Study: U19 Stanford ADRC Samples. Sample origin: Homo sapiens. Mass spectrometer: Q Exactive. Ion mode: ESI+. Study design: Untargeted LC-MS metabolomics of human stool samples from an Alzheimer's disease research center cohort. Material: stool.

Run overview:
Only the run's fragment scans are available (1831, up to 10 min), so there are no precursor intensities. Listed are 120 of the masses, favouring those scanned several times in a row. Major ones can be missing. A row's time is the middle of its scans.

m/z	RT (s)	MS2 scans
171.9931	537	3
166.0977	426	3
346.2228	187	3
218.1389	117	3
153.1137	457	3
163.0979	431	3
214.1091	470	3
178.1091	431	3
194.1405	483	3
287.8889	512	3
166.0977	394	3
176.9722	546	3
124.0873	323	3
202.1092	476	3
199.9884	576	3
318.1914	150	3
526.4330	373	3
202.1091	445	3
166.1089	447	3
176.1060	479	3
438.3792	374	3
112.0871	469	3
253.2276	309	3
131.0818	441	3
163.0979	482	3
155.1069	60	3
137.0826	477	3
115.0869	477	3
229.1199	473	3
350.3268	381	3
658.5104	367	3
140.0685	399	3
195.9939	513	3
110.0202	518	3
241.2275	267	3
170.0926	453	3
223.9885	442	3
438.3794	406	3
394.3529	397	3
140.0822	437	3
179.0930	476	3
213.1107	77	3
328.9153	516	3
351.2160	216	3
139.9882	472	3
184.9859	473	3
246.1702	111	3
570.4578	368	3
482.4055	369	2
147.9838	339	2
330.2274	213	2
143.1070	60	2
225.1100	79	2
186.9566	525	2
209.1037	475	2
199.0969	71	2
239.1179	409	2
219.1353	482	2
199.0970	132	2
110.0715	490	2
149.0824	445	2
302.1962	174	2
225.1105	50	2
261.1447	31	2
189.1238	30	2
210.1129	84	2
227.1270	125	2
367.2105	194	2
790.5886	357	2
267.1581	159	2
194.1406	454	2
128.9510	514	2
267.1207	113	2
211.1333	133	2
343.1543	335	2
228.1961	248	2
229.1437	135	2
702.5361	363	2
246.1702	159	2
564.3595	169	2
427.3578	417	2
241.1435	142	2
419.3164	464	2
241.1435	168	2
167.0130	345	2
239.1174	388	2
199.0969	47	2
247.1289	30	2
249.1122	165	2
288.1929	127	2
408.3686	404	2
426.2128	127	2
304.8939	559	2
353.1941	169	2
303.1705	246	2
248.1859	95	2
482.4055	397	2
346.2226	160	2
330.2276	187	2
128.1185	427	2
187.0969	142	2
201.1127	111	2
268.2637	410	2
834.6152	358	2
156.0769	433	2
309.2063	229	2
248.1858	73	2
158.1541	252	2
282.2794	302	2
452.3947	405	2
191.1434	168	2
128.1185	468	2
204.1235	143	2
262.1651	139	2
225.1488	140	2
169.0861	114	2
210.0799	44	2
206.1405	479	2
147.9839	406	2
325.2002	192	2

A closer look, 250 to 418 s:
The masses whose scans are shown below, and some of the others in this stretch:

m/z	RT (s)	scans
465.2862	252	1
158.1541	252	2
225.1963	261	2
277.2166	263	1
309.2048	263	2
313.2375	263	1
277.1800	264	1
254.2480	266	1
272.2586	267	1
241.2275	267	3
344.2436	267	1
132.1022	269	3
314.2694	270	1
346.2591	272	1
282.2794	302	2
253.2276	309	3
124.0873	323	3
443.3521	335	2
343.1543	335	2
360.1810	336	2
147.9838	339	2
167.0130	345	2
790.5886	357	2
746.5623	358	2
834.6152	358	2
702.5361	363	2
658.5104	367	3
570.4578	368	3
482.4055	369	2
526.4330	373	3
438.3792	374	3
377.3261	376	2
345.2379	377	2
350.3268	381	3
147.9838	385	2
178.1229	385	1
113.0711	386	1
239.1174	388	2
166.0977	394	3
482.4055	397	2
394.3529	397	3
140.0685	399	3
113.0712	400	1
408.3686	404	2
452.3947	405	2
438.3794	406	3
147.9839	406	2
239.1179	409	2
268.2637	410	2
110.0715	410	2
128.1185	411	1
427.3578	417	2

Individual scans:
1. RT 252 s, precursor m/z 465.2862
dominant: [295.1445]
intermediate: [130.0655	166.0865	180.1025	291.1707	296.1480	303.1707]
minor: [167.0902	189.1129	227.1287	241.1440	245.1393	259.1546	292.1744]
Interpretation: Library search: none. No confident formula. Fragments with one fitting formula: 166.0865 C9H12NO2+, 130.0655 C9H8N+. Often a marker: 130.0655 (indole methylene); isomers are possible.

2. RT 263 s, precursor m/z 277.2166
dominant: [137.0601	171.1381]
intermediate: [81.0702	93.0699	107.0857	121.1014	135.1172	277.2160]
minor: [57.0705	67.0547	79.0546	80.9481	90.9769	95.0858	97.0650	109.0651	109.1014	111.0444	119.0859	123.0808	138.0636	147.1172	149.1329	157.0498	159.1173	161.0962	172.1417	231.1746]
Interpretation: Composition C18H29O2+; not identified further. Class: Fatty Acyls.
Peaks:
- m/z 57.0705 C4H9+
- m/z 67.0547 C5H7+
- m/z 79.0546 C6H7+ loss of C12H22O2
- m/z 81.0702 C6H9+ loss of C12H20O2
- m/z 93.0699 C7H9+ loss of C11H20O2
- m/z 95.0858 C7H11+ loss of C11H18O2
- m/z 97.0650 C6H9O+ loss of C12H20O
- m/z 107.0857 C8H11+ loss of C10H18O2
- m/z 109.0651 C7H9O+ loss of C11H20O
- m/z 109.1014 C8H13+ loss of C10H16O2
- m/z 111.0444 C6H7O2+ loss of C12H22
- m/z 119.0859 C9H11+ loss of C9H18O2
- m/z 121.1014 C9H13+ loss of C9H16O2
- m/z 123.0808 C8H11O+ loss of C10H18O
- m/z 135.1172 C10H15+ loss of C8H14O2
- m/z 137.0601 C8H9O2+ loss of C10H20
- m/z 147.1172 C11H15+ loss of C7H14O2
- m/z 149.1329 C11H17+ loss of C7H12O2
- m/z 159.1173 C12H15+ loss of C6H14O2
- m/z 161.0962 C11H13O+ loss of C7H16O
- m/z 171.1381 C10H19O2+ loss of C8H10
- m/z 231.1746 C16H23O+ loss of C2H6O
- m/z 277.2160 C18H29O2+ precursor

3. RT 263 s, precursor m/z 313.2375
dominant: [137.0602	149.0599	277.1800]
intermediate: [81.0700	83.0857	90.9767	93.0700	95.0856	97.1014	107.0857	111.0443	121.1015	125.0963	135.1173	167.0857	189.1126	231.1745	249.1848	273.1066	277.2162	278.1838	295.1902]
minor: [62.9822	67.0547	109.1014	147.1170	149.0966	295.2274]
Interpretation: Composition C18H33O4+; not identified further.
Peaks:
- m/z 67.0547 C5H7+
- m/z 81.0700 C6H9+
- m/z 83.0857 C6H11+
- m/z 93.0700 C7H9+
- m/z 95.0856 C7H11+
- m/z 97.1014 C7H13+
- m/z 107.0857 C8H11+
- m/z 109.1014 C8H13+
- m/z 111.0443 C6H7O2+
- m/z 121.1015 C9H13+ loss of C9H20O4
- m/z 125.0963 C8H13O+ loss of C10H20O3
- m/z 135.1173 C10H15+ loss of C8H18O4
- m/z 137.0602 C8H9O2+
- m/z 147.1170 C11H15+
- m/z 149.0599 C9H9O2+
- m/z 149.0966 C10H13O+
- m/z 189.1126 C9H17O4+ loss of C9H16
- m/z 231.1745 C16H23O+
- m/z 249.1848 C16H25O2+
- m/z 277.2162 C18H29O2+ loss of 2 H2O
- m/z 295.2274 C18H31O3+ loss of H2O

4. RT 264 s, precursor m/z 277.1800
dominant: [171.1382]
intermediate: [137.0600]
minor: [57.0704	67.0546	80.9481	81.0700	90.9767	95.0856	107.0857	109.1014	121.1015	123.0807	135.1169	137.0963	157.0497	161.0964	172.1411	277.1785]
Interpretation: Composition C17H25O3+; not identified further. Possibly formed in the source.
Peaks:
- m/z 57.0704 C4H9+
- m/z 67.0546 C5H7+
- m/z 81.0700 C6H9+ loss of C11H16O3
- m/z 95.0856 C7H11+ loss of C10H14O3
- m/z 107.0857 C8H11+ loss of C9H14O3
- m/z 109.1014 C8H13+ loss of C9H12O3
- m/z 121.1015 C9H13+ loss of C8H12O3
- m/z 123.0807 C8H11O+ loss of C9H14O2
- m/z 135.1169 C10H15+ loss of C7H10O3
- m/z 137.0600 C8H9O2+ loss of C9H16O
- m/z 137.0963 C9H13O+ loss of C8H12O2
- m/z 161.0964 C11H13O+ loss of C6H12O2
- m/z 171.1382 C10H19O2+ loss of C7H6O
- m/z 277.1785 C17H25O3+ precursor

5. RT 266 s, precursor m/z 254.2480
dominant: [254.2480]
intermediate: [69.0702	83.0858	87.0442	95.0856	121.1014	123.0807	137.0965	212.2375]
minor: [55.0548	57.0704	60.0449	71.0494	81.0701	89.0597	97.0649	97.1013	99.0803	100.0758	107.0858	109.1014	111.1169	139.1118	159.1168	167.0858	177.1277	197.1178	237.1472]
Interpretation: Composition C16H32NO+; not identified further.
Peaks:
- m/z 55.0548 C4H7+ loss of C12H25NO
- m/z 57.0704 C4H9+ loss of C12H23NO
- m/z 60.0449 C2H6NO+ loss of C14H26
- m/z 69.0702 C5H9+ loss of C11H23NO
- m/z 71.0494 C4H7O+ loss of C12H25N
- m/z 81.0701 C6H9+ loss of C10H23NO
- m/z 83.0858 C6H11+ loss of C10H21NO
- m/z 95.0856 C7H11+ loss of C9H21NO
- m/z 97.0649 C6H9O+ loss of C10H23N
- m/z 97.1013 C7H13+ loss of C9H19NO
- m/z 99.0803 C6H11O+ loss of C10H21N
- m/z 100.0758 C5H10NO+ loss of C11H22
- m/z 107.0858 C8H11+
- m/z 109.1014 C8H13+ loss of C8H19NO
- m/z 111.1169 C8H15+ loss of C8H17NO
- m/z 121.1014 C9H13+
- m/z 123.0807 C8H11O+
- m/z 137.0965 C9H13O+
- m/z 139.1118 C9H15O+ loss of C7H17N
- m/z 212.2375 C14H30N+ loss of C2H2O
- m/z 254.2480 C16H32NO+ precursor

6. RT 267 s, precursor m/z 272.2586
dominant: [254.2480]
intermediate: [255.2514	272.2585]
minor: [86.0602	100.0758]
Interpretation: Ion C16H34NO2+, likely [M+H]+ of C16H33NO2; structure open.
Possible structures for C16H33NO2 [M+H]+ (probability):
- CCCCCCCCCCCCN1CCOC(O)C1 (in silico): 0.11
- other: 0.89
Peaks:
- m/z 86.0602 C4H8NO+ loss of C12H26O
- m/z 100.0758 C5H10NO+ loss of C11H24O
- m/z 254.2480 C16H32NO+ loss of H2O
- m/z 272.2585 C16H34NO2+ precursor

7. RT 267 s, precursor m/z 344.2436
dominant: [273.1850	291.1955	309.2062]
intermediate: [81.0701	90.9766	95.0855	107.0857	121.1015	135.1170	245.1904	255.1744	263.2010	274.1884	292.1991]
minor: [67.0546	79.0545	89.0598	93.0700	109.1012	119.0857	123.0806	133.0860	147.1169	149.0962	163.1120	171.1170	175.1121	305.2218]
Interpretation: Ion C18H34NO5+, likely [M+NH4]+ of C18H30O5; structure open.
Peaks:
- m/z 67.0546 C5H7+
- m/z 79.0545 C6H7+
- m/z 81.0701 C6H9+
- m/z 93.0700 C7H9+
- m/z 95.0855 C7H11+
- m/z 107.0857 C8H11+
- m/z 109.1012 C8H13+
- m/z 119.0857 C9H11+
- m/z 121.1015 C9H13+
- m/z 123.0806 C8H11O+
- m/z 135.1170 C10H15+
- m/z 147.1169 C11H15+
- m/z 149.0962 C10H13O+
- m/z 163.1120 C11H15O+
- m/z 171.1170 C13H15+
- m/z 175.1121 C12H15O+
- m/z 245.1904 C17H25O+
- m/z 255.1744 C18H23O+
- m/z 263.2010 C17H27O2+
- m/z 273.1850 C18H25O2+
- m/z 291.1955 C18H27O3+ loss of 2 H2O + NH3
- m/z 309.2062 C18H29O4+ loss of H2O + NH3

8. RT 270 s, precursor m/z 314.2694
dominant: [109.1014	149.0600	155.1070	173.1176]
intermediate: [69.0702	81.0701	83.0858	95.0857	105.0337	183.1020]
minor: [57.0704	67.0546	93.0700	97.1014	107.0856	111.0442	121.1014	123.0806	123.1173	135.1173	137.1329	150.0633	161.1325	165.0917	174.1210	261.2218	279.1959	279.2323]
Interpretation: Composition C18H36NO3+; not identified further.
Peaks:
- m/z 57.0704 C4H9+
- m/z 67.0546 C5H7+
- m/z 69.0702 C5H9+
- m/z 81.0701 C6H9+
- m/z 83.0858 C6H11+
- m/z 93.0700 C7H9+
- m/z 95.0857 C7H11+
- m/z 97.1014 C7H13+
- m/z 105.0337 C7H5O+
- m/z 107.0856 C8H11+
- m/z 109.1014 C8H13+
- m/z 111.0442 C6H7O2+
- m/z 121.1014 C9H13+
- m/z 123.0806 C8H11O+
- m/z 123.1173 C9H15+ loss of C9H21NO3
- m/z 135.1173 C10H15+
- m/z 137.1329 C10H17+ loss of C8H19NO3
- m/z 155.1070 C9H15O2+ loss of C9H21NO
- m/z 161.1325 C12H17+
- m/z 165.0917 C10H13O2+
- m/z 173.1176 C9H17O3+ loss of C9H19N
- m/z 261.2218 C18H29O+ loss of 2 H2O + NH3
- m/z 279.2323 C18H31O2+ loss of H2O + NH3

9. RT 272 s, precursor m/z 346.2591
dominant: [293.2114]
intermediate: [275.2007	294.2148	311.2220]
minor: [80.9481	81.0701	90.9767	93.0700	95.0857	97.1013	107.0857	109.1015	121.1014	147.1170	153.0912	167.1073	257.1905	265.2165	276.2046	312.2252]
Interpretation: Ion C18H36NO5+, likely [M+NH4]+ of C18H32O5; structure open. Class: Fatty Acyls.
Peaks:
- m/z 81.0701 C6H9+
- m/z 93.0700 C7H9+
- m/z 95.0857 C7H11+
- m/z 97.1013 C7H13+
- m/z 107.0857 C8H11+
- m/z 109.1015 C8H13+
- m/z 121.1014 C9H13+
- m/z 147.1170 C11H15+
- m/z 153.0912 C9H13O2+
- m/z 167.1073 C10H15O2+
- m/z 257.1905 C18H25O+
- m/z 265.2165 C17H29O2+
- m/z 275.2007 C18H27O2+
- m/z 293.2114 C18H29O3+ loss of 2 H2O + NH3
- m/z 311.2220 C18H31O4+ loss of H2O + NH3

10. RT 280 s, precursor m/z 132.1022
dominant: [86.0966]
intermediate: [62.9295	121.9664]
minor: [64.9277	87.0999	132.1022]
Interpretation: Ion C6H14NO2+, likely [M+H]+ of C6H13NO2; structure open. Class: Carboxylic acids and derivatives.
Possible structures for C6H13NO2 [M+H]+ (probability):
- Leucine, CC(C)CC(N)C(=O)O: 0.34
- Isoleucine, CCC(C)C(N)C(=O)O: 0.13
- other: 0.53
Peaks:
- m/z 86.0966 C5H12N+ loss of CH2O2
- m/z 132.1022 C6H14NO2+ precursor

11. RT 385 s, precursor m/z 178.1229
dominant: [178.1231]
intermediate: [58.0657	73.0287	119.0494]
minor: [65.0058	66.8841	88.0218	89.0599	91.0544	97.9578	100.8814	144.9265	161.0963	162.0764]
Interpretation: Composition C11H16NO+; not identified further.
Possible structures for C11H16NO [M]+ (probability):
- trimethyl(phenacyl)azanium, C[N+](C)(C)CC(=O)c1ccccc1: 0.26
- (2-formylphenyl)methyl-trimethylazanium, C[N+](C)(C)Cc1ccccc1C=O: 0.20
- (3-formylphenyl)methyl-trimethylazanium, C[N+](C)(C)Cc1cccc(C=O)c1: 0.13
- [(E)-2-(4-hydroxyphenyl)ethenyl]-trimethylazanium, C[N+](C)(C)C=Cc1ccc(O)cc1: 0.12
- (4-formylphenyl)methyl-trimethylazanium, C[N+](C)(C)Cc1ccc(C=O)cc1: 0.05
- other: 0.24
Peaks:
- m/z 58.0657 C3H8N+ loss of C8H8O
- m/z 91.0544 C7H7+ loss of C4H9NO
- m/z 119.0494 C8H7O+ loss of C3H9N
- m/z 161.0963 C11H13O+ loss of NH3
- m/z 178.1231 C11H16NO+ precursor

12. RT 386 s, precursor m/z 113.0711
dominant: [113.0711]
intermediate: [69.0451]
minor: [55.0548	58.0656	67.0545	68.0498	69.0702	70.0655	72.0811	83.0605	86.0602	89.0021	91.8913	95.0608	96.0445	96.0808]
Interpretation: Ion C5H9N2O+, likely [M+H]+ of C5H8N2O; structure open.
Possible structures for C5H8N2O [M+H]+ (probability):
- OCCn1ccnc1: 0.24
- other: 0.76
Peaks:
- m/z 55.0548 C4H7+ loss of CH2N2O
- m/z 58.0656 C3H8N+ loss of C2HNO
- m/z 68.0498 C4H6N+ loss of CH3NO
- m/z 69.0451 C3H5N2+ loss of C2H4O
- m/z 70.0655 C4H8N+ loss of HNCO
- m/z 83.0605 C4H7N2+ loss of CH2O
- m/z 86.0602 C4H8NO+ loss of HCN
- m/z 95.0608 C5H7N2+ loss of H2O
- m/z 96.0445 C5H6NO+ loss of NH3
- m/z 113.0711 C5H9N2O+ precursor

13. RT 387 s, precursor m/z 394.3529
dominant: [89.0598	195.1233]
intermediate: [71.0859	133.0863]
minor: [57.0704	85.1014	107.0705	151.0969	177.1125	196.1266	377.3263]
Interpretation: Ion C21H48NO5+, likely [M+NH4]+ of C21H44O5; structure open. Class: Organooxygen compounds.
Peaks:
- m/z 57.0704 C4H9+
- m/z 71.0859 C5H11+
- m/z 85.1014 C6H13+
- m/z 107.0705 C4H11O3+
- m/z 151.0969 C6H15O4+
- m/z 195.1233 C8H19O5+ loss of C13H29N
- m/z 377.3263 C21H45O5+ loss of NH3

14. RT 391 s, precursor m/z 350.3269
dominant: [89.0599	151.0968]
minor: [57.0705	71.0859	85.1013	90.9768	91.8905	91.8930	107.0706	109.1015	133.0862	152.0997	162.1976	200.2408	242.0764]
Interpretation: Ion C19H44NO4+, likely [M+NH4]+ of C19H40O4; structure open. Class: Organooxygen compounds.
Possible structures for C19H40O4 [M+NH4]+ (probability):
- 2-[2-(2-tridecoxyethoxy)ethoxy]ethanol, CCCCCCCCCCCCCOCCOCCOCCO: 0.50
- 2-[2-(2-tridecan-2-yloxyethoxy)ethoxy]ethanol, CCCCCCCCCCCC(C)OCCOCCOCCO: 0.09
- other: 0.41
Peaks:
- m/z 57.0705 C4H9+
- m/z 71.0859 C5H11+
- m/z 85.1013 C6H13+
- m/z 107.0706 C4H11O3+
- m/z 109.1015 C8H13+
- m/z 151.0968 C6H15O4+ loss of C13H29N

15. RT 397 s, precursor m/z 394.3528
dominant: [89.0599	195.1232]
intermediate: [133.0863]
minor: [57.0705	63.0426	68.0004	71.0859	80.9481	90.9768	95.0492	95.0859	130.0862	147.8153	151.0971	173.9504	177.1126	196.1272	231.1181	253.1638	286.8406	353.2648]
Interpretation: Ion C21H48NO5+, likely [M+NH4]+ of C21H44O5; structure open. Class: Organooxygen compounds.
Possible structures for C21H44O5 [M+NH4]+ (probability):
- 2-[2-[2-(2-tridecoxyethoxy)ethoxy]ethoxy]ethanol, CCCCCCCCCCCCCOCCOCCOCCOCCO: 0.13
- 2-[2-[2-(2-tridecan-7-yloxyethoxy)ethoxy]ethoxy]ethanol, CCCCCCC(CCCCCC)OCCOCCOCCOCCO: 0.06
- CCCCCCCCCCCC(C)OCCOCCOCCOCCO (in silico): 0.04
- other: 0.77
Peaks:
- m/z 57.0705 C4H9+
- m/z 71.0859 C5H11+
- m/z 95.0492 C6H7O+
- m/z 95.0859 C7H11+
- m/z 151.0971 C6H15O4+
- m/z 195.1232 C8H19O5+ loss of C13H29N

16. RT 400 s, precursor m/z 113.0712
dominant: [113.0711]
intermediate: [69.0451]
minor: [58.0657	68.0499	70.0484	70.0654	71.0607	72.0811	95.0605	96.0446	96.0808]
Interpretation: Ion C5H9N2O+, likely [M+H]+ of C5H8N2O; structure open.
Possible structures for C5H8N2O [M+H]+ (probability):
- OCCn1ccnc1: 0.25
- other: 0.75
Peaks:
- m/z 58.0657 C3H8N+ loss of C2HNO
- m/z 68.0499 C4H6N+ loss of CH3NO
- m/z 69.0451 C3H5N2+ loss of C2H4O
- m/z 70.0654 C4H8N+ loss of HNCO
- m/z 71.0607 C3H7N2+ loss of C2H2O
- m/z 95.0605 C5H7N2+ loss of H2O
- m/z 96.0446 C5H6NO+ loss of NH3
- m/z 113.0711 C5H9N2O+ precursor

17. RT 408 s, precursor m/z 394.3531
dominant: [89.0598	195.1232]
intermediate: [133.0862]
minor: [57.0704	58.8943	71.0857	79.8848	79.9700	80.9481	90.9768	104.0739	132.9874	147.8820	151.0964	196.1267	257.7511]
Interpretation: Ion C21H48NO5+, likely [M+NH4]+ of C21H44O5; structure open. Class: Organooxygen compounds.
Possible structures for C21H44O5 [M+NH4]+ (probability):
- 2-[2-[2-(2-tridecoxyethoxy)ethoxy]ethoxy]ethanol, CCCCCCCCCCCCCOCCOCCOCCOCCO: 0.13
- 2-[2-[2-(2-tridecan-7-yloxyethoxy)ethoxy]ethoxy]ethanol, CCCCCCC(CCCCCC)OCCOCCOCCOCCO: 0.06
- CCCCCCCCCCCC(C)OCCOCCOCCOCCO (in silico): 0.04
- other: 0.77
Peaks:
- m/z 57.0704 C4H9+
- m/z 71.0857 C5H11+
- m/z 151.0964 C6H15O4+
- m/z 195.1232 C8H19O5+ loss of C13H29N

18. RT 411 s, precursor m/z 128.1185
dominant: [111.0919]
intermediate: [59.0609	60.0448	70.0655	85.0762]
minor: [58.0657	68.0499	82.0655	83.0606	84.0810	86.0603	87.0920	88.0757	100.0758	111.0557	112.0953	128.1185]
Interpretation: Composition C6H14N3+; not identified further.
Possible structures for C6H13N3 [M+H]+ (probability):
- 2-(2-methyl-4,5-dihydroimidazol-1-yl)ethanamine, CC1=NCCN1CCN: 0.10
- other: 0.90
Peaks:
- m/z 58.0657 C3H8N+ loss of C3H6N2
- m/z 59.0609 C2H7N2+ loss of C4H7N
- m/z 68.0499 C4H6N+ loss of C2H8N2
- m/z 70.0655 C4H8N+ loss of C2H6N2
- m/z 82.0655 C5H8N+ loss of CH6N2
- m/z 83.0606 C4H7N2+ loss of C2H7N
- m/z 84.0810 C5H10N+ loss of CH4N2
- m/z 85.0762 C4H9N2+ loss of C2H5N
- m/z 87.0920 C4H11N2+ loss of C2H3N
- m/z 111.0919 C6H11N2+ loss of NH3
- m/z 128.1185 C6H14N3+ precursor

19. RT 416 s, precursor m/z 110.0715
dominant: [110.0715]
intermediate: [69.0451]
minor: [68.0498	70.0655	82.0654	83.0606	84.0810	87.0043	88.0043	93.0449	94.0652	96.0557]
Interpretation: Composition C5H8N3+; not identified further.
Peaks:
- m/z 68.0498 C4H6N+ loss of CH2N2
- m/z 69.0451 C3H5N2+ loss of C2H3N
- m/z 70.0655 C4H8N+ loss of CN2
- m/z 83.0606 C4H7N2+ loss of HCN
- m/z 93.0449 C5H5N2+ loss of NH3
- m/z 96.0557 C4H6N3+ loss of CH2
- m/z 110.0715 C5H8N3+ precursor

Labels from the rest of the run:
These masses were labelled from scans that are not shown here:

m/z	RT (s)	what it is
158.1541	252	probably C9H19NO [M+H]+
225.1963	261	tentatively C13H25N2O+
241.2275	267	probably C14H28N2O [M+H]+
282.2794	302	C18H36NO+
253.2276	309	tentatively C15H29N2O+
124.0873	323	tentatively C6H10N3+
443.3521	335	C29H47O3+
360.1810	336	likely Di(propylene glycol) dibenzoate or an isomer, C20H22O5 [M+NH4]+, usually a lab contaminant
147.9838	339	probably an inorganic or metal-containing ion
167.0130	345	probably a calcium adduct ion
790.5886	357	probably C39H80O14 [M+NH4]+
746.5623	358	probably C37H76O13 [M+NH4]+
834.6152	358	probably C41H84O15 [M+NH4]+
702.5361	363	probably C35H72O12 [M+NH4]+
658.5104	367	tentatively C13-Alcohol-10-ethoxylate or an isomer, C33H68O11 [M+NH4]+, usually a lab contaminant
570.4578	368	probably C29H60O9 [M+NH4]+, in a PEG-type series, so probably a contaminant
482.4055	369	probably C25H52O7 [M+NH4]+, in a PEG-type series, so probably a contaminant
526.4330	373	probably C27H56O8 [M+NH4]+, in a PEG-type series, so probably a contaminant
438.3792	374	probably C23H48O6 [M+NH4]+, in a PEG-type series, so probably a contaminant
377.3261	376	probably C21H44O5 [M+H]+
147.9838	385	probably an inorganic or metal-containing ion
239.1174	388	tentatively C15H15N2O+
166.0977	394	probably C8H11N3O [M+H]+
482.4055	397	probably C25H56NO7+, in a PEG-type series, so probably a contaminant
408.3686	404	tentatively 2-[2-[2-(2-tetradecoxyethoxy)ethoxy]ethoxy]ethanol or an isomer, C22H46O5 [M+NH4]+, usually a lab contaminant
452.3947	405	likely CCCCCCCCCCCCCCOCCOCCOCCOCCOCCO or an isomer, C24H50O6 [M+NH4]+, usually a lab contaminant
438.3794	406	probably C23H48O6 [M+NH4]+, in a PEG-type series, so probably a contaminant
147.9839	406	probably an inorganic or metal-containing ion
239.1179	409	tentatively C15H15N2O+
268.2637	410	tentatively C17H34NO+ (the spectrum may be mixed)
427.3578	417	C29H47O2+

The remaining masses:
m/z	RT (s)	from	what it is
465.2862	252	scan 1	unassigned
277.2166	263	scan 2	C18H29O2+
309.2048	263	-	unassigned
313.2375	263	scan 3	C18H33O4+
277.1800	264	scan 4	C17H25O3+
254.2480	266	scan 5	C16H32NO+
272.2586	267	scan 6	probably C16H33NO2 [M+H]+
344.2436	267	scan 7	probably C18H30O5 [M+NH4]+
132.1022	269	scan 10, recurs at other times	probably C6H13NO2 [M+H]+ (perhaps background, or a peak's tail)
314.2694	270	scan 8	C18H36NO3+
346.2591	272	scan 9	probably C18H32O5 [M+NH4]+
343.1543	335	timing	probably [M+H]+ of the molecule that gives 360.1810 (likely Di(propylene glycol) dibenzoate or an isomer), usually a lab contaminant
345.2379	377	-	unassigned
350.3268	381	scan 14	probably C19H40O4 [M+NH4]+, in a PEG-type series, so probably a contaminant
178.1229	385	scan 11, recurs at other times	C11H16NO+ (perhaps background, or a peak's tail)
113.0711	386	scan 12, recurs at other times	probably C5H8N2O [M+H]+ (perhaps background, or a peak's tail)
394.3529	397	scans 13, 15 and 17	probably C21H44O5 [M+NH4]+, in a PEG-type series, so probably a contaminant
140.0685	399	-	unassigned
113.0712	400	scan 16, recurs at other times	probably C5H8N2O [M+H]+ (perhaps background, or a peak's tail)
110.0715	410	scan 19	C5H8N3+
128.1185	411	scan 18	C6H14N3+

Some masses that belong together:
- At 336 s, 2 masses probably come from one molecule, likely Di(propylene glycol) dibenzoate or an isomer (C20H22O5), usually a lab contaminant: 360.1810 [M+NH4]+ and 343.1543 [M+H]+.